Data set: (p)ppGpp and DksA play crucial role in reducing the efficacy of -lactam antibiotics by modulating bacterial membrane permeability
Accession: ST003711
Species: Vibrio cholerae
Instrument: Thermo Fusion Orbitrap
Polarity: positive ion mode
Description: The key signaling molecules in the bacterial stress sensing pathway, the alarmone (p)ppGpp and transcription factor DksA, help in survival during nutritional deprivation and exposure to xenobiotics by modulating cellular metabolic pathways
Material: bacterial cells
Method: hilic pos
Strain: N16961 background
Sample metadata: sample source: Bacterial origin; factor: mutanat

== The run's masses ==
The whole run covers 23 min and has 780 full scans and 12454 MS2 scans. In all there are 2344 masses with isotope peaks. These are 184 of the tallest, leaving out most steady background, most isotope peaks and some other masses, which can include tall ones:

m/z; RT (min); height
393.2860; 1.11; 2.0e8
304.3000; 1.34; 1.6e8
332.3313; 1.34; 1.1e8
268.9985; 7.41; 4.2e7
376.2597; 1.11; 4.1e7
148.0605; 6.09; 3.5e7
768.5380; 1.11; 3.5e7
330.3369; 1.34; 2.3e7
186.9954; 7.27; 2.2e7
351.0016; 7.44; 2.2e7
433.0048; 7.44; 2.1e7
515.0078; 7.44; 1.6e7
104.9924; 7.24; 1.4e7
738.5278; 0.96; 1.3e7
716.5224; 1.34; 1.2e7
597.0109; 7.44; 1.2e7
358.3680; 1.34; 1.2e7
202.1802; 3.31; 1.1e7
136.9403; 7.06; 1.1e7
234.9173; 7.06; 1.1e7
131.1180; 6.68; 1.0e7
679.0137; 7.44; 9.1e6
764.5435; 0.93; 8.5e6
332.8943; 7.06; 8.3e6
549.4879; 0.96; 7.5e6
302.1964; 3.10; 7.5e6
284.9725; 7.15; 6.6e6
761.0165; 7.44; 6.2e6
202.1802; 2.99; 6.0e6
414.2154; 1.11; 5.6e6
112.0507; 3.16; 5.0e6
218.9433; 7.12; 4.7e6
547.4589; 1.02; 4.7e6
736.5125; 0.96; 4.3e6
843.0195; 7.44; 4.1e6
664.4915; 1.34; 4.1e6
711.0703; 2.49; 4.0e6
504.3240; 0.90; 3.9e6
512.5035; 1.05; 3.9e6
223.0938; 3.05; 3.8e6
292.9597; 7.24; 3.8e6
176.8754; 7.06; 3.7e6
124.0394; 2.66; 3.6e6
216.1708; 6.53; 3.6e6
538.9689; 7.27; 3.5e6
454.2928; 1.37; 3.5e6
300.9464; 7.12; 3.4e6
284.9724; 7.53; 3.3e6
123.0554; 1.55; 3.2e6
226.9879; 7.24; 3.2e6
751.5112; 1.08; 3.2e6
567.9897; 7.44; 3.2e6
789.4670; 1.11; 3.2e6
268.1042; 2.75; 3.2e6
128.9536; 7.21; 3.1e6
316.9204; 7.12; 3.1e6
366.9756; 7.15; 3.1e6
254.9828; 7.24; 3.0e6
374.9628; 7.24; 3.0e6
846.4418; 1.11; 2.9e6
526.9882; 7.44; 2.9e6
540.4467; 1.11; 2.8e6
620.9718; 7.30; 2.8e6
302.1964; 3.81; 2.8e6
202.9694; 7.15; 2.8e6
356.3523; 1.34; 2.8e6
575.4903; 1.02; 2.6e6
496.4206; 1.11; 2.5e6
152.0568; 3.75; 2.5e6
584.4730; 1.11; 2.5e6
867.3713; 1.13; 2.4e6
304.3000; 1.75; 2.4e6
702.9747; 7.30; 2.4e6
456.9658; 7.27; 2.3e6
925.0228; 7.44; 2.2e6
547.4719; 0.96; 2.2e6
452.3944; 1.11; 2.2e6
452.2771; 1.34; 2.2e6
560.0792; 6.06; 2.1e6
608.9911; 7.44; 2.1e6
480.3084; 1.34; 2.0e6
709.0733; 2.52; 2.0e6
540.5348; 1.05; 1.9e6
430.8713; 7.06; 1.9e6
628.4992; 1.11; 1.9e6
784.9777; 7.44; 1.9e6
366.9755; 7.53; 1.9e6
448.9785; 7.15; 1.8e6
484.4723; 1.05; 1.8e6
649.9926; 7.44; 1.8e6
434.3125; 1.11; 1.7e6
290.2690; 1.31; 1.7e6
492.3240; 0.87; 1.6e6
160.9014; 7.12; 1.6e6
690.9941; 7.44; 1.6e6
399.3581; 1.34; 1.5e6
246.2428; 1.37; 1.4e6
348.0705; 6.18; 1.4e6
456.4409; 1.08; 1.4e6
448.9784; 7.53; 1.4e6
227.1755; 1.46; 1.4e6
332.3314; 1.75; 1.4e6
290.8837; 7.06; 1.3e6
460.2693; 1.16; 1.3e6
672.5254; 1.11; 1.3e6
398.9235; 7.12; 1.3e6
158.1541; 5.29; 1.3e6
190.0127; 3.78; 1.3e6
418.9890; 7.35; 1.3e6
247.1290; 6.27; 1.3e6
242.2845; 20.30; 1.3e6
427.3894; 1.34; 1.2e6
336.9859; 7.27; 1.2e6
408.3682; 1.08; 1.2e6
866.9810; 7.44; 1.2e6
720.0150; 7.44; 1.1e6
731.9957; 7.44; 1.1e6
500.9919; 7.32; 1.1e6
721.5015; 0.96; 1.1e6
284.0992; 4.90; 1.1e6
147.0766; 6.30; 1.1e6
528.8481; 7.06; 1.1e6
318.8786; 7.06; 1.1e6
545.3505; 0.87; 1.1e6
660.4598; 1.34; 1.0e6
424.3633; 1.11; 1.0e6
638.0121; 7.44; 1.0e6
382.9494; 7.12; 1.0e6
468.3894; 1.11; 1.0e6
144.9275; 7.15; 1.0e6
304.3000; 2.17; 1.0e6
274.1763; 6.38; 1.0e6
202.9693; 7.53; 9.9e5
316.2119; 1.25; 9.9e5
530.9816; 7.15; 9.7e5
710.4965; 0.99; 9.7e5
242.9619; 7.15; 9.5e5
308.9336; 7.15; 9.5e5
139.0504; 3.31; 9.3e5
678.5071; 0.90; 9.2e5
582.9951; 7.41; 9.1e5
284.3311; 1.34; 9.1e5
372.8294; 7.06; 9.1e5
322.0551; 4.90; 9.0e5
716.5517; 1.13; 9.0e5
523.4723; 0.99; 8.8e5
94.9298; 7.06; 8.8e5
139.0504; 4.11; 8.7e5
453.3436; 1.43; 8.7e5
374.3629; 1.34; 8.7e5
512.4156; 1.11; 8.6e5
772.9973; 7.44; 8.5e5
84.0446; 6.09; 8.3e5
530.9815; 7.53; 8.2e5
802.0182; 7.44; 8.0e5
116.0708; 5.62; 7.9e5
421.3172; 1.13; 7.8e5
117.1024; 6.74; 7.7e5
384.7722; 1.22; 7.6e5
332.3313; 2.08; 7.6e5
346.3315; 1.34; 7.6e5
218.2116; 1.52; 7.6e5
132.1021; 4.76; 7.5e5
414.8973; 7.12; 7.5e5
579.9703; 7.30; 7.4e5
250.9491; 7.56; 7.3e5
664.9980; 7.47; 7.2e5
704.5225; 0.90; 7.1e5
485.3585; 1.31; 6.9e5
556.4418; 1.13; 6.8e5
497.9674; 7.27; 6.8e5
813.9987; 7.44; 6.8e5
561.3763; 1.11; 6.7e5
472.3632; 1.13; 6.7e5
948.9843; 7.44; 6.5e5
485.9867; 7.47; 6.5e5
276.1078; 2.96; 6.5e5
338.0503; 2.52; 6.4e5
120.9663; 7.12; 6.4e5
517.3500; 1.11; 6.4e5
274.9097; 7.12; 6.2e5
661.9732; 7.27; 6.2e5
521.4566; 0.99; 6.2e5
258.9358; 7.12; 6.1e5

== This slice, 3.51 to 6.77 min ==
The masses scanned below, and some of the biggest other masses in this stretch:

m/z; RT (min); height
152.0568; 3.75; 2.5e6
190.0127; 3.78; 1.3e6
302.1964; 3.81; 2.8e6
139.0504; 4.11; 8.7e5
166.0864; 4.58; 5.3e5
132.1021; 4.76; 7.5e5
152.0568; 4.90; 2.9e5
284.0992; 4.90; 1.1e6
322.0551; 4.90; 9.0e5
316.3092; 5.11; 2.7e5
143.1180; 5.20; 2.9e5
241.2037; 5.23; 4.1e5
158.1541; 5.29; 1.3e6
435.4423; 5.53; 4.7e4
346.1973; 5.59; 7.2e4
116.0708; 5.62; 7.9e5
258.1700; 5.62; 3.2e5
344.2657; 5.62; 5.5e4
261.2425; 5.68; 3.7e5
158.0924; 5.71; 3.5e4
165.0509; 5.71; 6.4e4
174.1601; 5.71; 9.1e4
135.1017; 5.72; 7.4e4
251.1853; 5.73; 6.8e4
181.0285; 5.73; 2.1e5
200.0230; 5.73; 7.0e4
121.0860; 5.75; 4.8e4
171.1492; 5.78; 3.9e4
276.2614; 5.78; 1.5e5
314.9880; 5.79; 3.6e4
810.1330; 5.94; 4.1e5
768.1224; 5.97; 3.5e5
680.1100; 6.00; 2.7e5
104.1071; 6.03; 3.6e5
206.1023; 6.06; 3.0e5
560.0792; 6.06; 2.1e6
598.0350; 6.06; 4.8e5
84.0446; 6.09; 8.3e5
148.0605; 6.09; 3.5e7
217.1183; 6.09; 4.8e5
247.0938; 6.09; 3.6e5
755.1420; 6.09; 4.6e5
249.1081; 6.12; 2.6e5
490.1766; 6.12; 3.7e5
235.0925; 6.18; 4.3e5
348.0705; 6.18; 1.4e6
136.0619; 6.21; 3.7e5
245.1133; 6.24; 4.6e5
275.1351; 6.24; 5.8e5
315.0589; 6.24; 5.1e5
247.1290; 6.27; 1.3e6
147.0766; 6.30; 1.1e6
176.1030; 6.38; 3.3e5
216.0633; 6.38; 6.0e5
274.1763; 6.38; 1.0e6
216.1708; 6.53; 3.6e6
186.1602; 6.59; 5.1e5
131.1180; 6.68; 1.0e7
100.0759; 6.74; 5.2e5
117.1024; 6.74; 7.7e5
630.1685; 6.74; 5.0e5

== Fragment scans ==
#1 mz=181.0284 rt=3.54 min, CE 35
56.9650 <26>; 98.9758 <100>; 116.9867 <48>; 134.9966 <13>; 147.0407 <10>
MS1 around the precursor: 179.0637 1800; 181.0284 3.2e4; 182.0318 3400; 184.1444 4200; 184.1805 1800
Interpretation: Reads as inorganic or metal-containing ion.

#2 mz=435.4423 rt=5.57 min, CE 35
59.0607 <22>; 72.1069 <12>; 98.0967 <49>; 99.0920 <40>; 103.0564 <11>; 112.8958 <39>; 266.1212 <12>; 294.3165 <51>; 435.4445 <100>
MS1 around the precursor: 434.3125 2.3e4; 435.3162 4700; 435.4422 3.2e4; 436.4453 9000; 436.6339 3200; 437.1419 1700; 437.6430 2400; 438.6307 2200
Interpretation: Tentative formulas, best first: C27H55N4+, score 0.19.

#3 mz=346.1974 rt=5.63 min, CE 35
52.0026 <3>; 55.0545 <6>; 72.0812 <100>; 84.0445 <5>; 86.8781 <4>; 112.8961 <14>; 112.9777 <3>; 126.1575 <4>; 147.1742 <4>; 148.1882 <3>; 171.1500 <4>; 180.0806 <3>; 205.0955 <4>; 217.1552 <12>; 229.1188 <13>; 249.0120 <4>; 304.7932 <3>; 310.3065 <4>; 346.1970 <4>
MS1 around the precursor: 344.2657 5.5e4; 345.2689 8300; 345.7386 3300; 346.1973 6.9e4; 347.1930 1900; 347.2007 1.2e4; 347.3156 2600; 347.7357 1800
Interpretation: Ion C15H28N3O6+, likely [M+H]+ of C15H27N3O6; structure open. Class: Carboxylic acids and derivatives.
Assigned peaks: m/z 55.0545 C4H7+; m/z 72.0812 C4H10N+; m/z 84.0445 C4H6NO+; m/z 217.1552 C10H21N2O3+ loss of C5H7NO3; m/z 229.1188 C10H17N2O4+ loss of C5H11NO2; m/z 346.1970 C15H28N3O6+ precursor

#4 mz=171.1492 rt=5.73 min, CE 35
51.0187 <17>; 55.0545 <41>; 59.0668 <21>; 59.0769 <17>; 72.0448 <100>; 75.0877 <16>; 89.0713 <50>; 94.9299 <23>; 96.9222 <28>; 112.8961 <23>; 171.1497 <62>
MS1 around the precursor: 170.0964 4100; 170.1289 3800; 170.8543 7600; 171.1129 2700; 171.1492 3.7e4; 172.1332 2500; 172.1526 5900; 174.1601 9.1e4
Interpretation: Tentatively 3-Cyclohexyl-1,1-dimethylurea, CN(C)C(=O)NC1CCCCC1 (C9H18N2O, [M+H]+). This scan alone may not settle the call.
Assigned peaks: m/z 55.0545 C4H7+ loss of C5H12N2O; m/z 72.0448 C3H6NO+ loss of C6H13N; m/z 89.0713 C3H9N2O+ loss of C6H10; m/z 171.1497 C9H19N2O+ precursor
Structure candidates for C9H18N2O [M+H]+, most likely first: 3-Cyclohexyl-1,1-dimethylurea, CN(C)C(=O)NC1CCCCC1 56%; N,N,4,4,6-pentamethyl-5,6-dihydro-1,3-oxazin-2-amine, CC1CC(C)(C)N=C(N(C)C)O1 4%; something else 40%

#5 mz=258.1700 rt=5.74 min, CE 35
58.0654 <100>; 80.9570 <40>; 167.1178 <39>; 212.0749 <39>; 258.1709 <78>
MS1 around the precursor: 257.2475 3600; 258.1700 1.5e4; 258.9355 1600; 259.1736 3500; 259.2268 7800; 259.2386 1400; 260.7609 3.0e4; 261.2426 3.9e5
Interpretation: The ion is C13H24NO4+. This scan alone may not settle the call.

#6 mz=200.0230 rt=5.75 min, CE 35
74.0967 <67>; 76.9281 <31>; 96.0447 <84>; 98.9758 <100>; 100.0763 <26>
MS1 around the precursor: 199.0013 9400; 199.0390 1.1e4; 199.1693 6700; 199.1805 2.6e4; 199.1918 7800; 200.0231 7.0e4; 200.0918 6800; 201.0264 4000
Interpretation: Reads as inorganic or metal-containing ion. This scan alone may not settle the call.

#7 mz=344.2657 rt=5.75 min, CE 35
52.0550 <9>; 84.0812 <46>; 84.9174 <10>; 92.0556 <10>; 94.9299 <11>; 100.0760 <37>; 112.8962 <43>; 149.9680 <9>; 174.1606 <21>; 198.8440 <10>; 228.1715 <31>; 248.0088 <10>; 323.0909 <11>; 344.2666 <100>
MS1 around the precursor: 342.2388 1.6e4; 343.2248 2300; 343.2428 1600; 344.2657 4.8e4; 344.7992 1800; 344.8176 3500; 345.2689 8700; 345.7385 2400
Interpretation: No confident match or formula.

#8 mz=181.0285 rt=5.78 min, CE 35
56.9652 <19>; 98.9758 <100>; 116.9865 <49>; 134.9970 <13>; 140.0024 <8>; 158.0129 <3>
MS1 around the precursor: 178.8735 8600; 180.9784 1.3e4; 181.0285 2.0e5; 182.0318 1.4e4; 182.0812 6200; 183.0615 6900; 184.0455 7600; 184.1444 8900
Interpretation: Reads as inorganic or metal-containing ion.

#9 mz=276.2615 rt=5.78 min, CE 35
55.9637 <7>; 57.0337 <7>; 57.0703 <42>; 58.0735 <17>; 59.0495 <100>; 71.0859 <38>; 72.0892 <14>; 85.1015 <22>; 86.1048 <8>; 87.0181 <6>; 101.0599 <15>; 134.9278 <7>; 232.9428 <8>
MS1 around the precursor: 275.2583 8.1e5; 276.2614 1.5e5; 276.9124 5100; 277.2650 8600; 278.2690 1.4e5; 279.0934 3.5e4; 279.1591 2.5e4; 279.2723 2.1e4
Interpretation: Ion C16H35O3+, likely [M+H]+ of C16H34O3; structure open. The selected precursor is its M+1 isotope peak.

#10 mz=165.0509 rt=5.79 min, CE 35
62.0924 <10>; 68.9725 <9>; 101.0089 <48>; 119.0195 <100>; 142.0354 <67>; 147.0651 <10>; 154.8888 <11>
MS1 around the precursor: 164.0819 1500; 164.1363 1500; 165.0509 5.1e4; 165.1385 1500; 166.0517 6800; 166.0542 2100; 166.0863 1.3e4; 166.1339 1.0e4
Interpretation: Likely magnesium adduct ion: MgC6H9N2O2+.

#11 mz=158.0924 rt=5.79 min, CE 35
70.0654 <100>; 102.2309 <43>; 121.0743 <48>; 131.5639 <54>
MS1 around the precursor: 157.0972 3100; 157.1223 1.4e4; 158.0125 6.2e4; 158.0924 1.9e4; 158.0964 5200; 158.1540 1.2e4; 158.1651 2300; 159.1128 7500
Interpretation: The ion is C6H12N3O2+. This scan alone may not settle the call. The spectrum may be mixed.

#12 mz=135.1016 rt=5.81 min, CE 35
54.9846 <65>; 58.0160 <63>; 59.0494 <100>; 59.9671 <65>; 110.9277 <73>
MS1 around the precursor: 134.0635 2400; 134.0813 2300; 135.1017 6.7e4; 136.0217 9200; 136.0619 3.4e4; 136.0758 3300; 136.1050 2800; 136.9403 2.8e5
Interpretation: Ion C6H15O3+, likely [M+H]+ of C6H14O3; structure open. Some main peaks are unassigned, so the spectrum may be mixed.

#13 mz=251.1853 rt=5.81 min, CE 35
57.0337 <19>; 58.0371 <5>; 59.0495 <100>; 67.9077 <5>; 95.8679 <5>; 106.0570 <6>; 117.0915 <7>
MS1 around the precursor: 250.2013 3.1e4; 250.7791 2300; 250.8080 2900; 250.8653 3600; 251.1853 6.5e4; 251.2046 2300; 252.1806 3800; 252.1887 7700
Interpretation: Tentatively Tetrapropylene glycol, CC(O)COC(C)COC(C)COC(C)CO or a related isomer (C12H26O5, [M+H]+). Class: Organooxygen compounds.
Assigned peaks: m/z 57.0337 C3H5O+; m/z 59.0495 C3H7O+ loss of C9H20O4; m/z 117.0915 C6H13O2+ loss of C6H14O3
Structure candidates for C12H26O5 [M+H]+, most likely first: Tetrapropylene glycol, CC(O)COC(C)COC(C)COC(C)CO 38%; CC(O)COCC(C)OC(C)COCC(C)O 7%; 1-[2-[2-(2-hydroxypropoxy)propoxy]propoxy]propan-2-ol, CC(O)COCC(C)OCC(C)OCC(C)O 6%; 3-[3-[3-(3-hydroxypropoxy)propoxy]propoxy]propan-1-ol, OCCCOCCCOCCCOCCCO 4%; something else 45%

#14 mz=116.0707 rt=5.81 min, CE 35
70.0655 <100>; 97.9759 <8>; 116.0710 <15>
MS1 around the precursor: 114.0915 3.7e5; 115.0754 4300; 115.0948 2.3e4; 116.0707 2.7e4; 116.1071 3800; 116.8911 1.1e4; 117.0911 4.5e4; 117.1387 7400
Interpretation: Ion C5H10NO2+, likely [M+H]+ of C5H9NO2; structure open. Class: Carboxylic acids and derivatives. This scan alone may not settle the call.
Assigned peaks: m/z 70.0655 C4H8N+ loss of CH2O2; m/z 116.0710 C5H10NO2+ precursor
Structure candidates for C5H9NO2 [M+H]+, most likely first: Proline, O=C(O)C1CCCN1 33%; Allylglycine, C=CCC(N)C(=O)O 4%; something else 63%

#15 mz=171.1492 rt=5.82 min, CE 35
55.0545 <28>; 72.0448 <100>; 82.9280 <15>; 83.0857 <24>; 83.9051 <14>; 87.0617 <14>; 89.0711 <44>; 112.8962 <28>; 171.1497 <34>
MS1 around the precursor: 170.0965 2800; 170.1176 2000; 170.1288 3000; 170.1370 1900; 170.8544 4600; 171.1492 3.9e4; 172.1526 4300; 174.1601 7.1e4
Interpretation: Tentatively 3-Cyclohexyl-1,1-dimethylurea, CN(C)C(=O)NC1CCCCC1 (C9H18N2O, [M+H]+).
Assigned peaks: m/z 55.0545 C4H7+ loss of C5H12N2O; m/z 72.0448 C3H6NO+ loss of C6H13N; m/z 83.0857 C6H11+ loss of C3H8N2O; m/z 89.0711 C3H9N2O+ loss of C6H10; m/z 171.1497 C9H19N2O+ precursor
Structure candidates for C9H18N2O [M+H]+, most likely first: 3-Cyclohexyl-1,1-dimethylurea, CN(C)C(=O)NC1CCCCC1 59%; N,N,4,4,6-pentamethyl-5,6-dihydro-1,3-oxazin-2-amine, CC1CC(C)(C)N=C(N(C)C)O1 5%; something else 36%

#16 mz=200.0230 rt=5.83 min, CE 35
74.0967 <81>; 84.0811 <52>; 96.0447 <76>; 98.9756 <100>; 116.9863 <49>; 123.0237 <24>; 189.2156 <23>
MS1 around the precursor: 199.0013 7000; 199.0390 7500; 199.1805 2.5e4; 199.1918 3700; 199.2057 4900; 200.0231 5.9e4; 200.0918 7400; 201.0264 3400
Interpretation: Reads as inorganic or metal-containing ion. This scan alone may not settle the call.

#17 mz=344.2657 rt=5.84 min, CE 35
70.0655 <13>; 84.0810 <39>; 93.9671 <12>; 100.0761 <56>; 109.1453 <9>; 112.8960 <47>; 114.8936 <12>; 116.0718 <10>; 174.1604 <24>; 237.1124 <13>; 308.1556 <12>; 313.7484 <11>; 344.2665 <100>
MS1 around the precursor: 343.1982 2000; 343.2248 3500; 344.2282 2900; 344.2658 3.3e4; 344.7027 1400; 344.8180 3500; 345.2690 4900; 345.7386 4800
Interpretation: Unassigned.

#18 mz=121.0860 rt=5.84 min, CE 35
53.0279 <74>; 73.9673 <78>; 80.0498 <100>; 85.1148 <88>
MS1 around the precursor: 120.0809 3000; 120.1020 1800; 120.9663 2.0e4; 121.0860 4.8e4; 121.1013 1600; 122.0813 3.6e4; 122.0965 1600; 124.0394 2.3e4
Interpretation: Best ion formula, uncertain: C5H13O3+. Some main peaks are unassigned, so the spectrum may be mixed.

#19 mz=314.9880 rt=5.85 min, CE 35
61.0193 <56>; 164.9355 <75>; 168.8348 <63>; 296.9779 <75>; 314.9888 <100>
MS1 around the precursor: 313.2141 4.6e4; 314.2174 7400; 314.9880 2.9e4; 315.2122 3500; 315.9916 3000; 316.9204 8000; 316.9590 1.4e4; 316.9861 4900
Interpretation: Reads as inorganic or metal-containing ion.

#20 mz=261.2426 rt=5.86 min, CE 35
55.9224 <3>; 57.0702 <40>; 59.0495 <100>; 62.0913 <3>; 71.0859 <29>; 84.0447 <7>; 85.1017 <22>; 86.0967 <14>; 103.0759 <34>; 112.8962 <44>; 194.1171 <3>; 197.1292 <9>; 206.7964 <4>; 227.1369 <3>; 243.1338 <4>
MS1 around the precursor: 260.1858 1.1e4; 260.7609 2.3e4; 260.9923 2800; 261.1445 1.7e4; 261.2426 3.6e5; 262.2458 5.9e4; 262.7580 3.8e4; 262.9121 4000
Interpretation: Unassigned.

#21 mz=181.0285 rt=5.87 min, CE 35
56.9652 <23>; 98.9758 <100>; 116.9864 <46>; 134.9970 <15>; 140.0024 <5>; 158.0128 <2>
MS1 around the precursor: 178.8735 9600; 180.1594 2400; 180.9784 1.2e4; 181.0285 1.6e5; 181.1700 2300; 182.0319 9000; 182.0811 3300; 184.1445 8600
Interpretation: Reads as inorganic or metal-containing ion.

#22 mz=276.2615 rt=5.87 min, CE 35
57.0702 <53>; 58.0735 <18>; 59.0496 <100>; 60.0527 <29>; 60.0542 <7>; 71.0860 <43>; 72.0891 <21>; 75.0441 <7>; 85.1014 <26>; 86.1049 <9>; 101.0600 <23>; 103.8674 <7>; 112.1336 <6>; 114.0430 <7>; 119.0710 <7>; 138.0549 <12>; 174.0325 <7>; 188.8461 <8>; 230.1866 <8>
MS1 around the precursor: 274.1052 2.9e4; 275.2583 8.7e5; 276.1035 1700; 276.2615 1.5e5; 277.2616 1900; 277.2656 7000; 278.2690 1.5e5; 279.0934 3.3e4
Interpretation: Ion C16H35O3+, likely [M+H]+ of C16H34O3; structure open. The selected precursor is its M+1 isotope peak.

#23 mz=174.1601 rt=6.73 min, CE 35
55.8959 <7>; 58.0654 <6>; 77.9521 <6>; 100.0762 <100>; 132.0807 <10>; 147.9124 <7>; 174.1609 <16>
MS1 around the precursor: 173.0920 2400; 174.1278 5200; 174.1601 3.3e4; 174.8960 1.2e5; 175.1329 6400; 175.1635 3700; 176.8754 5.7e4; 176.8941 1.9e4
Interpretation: Ion C8H20N3O+, likely [M+H]+ of C8H19N3O; structure open. Class: Carboxylic acids and derivatives.
Assigned peaks: m/z 58.0654 C3H8N+ loss of C5H12N2O; m/z 100.0762 C5H10NO+ loss of C3H10N2; m/z 174.1609 C8H20N3O+ precursor
Structure candidates for C8H19N3O [M+H]+, most likely first: N-[3-(3-aminopropylamino)propyl]acetamide, CC(=O)NCCCNCCCN 15%; something else 85%

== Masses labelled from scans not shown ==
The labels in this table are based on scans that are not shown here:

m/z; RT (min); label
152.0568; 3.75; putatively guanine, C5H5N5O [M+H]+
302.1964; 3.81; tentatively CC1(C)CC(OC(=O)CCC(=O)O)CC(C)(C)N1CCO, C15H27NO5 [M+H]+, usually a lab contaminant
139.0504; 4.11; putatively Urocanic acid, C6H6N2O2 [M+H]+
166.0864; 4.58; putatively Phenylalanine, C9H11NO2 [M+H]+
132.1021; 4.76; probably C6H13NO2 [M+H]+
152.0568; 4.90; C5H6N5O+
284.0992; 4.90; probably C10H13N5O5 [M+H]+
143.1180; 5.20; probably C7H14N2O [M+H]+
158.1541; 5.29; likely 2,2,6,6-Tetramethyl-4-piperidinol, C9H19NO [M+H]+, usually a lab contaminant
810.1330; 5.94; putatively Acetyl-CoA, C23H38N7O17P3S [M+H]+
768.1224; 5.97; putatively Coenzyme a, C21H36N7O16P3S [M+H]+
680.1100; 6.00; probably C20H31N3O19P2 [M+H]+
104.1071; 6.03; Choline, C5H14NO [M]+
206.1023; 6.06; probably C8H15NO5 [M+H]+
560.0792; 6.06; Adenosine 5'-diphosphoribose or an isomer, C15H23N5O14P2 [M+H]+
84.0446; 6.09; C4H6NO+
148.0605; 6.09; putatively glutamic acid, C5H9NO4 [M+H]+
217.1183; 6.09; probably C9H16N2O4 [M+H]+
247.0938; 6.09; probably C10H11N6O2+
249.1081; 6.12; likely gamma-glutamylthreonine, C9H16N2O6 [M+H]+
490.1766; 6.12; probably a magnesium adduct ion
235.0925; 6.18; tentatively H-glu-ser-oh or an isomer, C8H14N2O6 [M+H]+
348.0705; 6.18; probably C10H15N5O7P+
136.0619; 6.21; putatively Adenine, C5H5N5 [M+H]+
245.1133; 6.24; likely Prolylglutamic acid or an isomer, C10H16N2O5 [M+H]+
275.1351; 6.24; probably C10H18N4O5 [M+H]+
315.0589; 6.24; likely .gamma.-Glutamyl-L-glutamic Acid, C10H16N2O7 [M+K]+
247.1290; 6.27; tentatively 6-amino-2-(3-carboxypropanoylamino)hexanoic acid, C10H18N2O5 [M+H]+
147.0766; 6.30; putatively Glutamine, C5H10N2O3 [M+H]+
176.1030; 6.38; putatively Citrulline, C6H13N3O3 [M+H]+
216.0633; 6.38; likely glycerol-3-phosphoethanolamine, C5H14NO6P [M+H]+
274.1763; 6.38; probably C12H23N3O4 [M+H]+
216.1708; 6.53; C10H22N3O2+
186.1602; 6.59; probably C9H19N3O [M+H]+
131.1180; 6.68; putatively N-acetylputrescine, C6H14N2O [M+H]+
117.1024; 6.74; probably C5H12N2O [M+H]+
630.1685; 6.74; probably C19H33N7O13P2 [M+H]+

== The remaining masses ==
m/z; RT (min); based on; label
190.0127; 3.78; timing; probably [M+K]+ of the molecule that gives 152.0568 (putatively guanine)
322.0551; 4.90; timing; probably [M+K]+ of the molecule that gives 284.0992 (C10H13N5O5)
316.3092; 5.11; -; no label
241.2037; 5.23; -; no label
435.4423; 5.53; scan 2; no label
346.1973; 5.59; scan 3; probably C15H27N3O6 [M+H]+
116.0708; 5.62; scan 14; probably C5H9NO2 [M+H]+
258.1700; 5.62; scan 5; probably C13H24NO4+
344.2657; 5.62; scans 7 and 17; no label
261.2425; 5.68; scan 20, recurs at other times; no label (perhaps background, or a peak's tail)
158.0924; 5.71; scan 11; probably C6H12N3O2+ (the spectrum may be mixed)
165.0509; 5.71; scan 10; probably a magnesium adduct ion
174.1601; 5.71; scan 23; probably C8H19N3O [M+H]+
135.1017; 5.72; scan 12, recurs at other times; probably C6H14O3 [M+H]+ (the spectrum may be mixed) (perhaps background, or a peak's tail)
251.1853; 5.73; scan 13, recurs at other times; tentatively Tetrapropylene glycol or an isomer, C12H26O5 [M+H]+, usually a lab contaminant (perhaps background, or a peak's tail)
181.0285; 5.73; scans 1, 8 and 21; probably an inorganic or metal-containing ion
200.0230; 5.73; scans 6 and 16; probably an inorganic or metal-containing ion
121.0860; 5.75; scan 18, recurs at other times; tentatively C5H13O3+ (the spectrum may be mixed) (perhaps background, or a peak's tail)
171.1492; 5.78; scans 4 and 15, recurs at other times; tentatively 3-Cyclohexyl-1,1-dimethylurea, C9H18N2O [M+H]+ (perhaps background, or a peak's tail)
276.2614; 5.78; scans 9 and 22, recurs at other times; perhaps an isotope peak of C16H35O3+ (perhaps background, or a peak's tail)
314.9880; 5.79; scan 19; probably an inorganic or metal-containing ion
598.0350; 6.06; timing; probably [M+K]+ of the molecule that gives 560.0792 (Adenosine 5'-diphosphoribose or an isomer)
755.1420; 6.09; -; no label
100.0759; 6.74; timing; probably [M+H-NH3]+ of the molecule that gives 117.1024 (C5H12N2O)

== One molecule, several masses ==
- At 3.75 min, 2 masses probably come from one molecule, putatively guanine (C5H5N5O): 152.0568 [M+H]+ and 190.0127 [M+K]+.
- At 4.90 min, 2 masses probably come from one molecule, C10H13N5O5: 284.0992 [M+H]+ and 322.0551 [M+K]+.
- At 6.06 min, 2 masses probably come from one molecule, Adenosine 5'-diphosphoribose or an isomer (C15H23N5O14P2): 560.0792 [M+H]+ and 598.0350 [M+K]+.
- At 6.74 min, 2 masses probably come from one molecule, C5H12N2O: 117.1024 [M+H]+ and 100.0759 [M+H-NH3]+.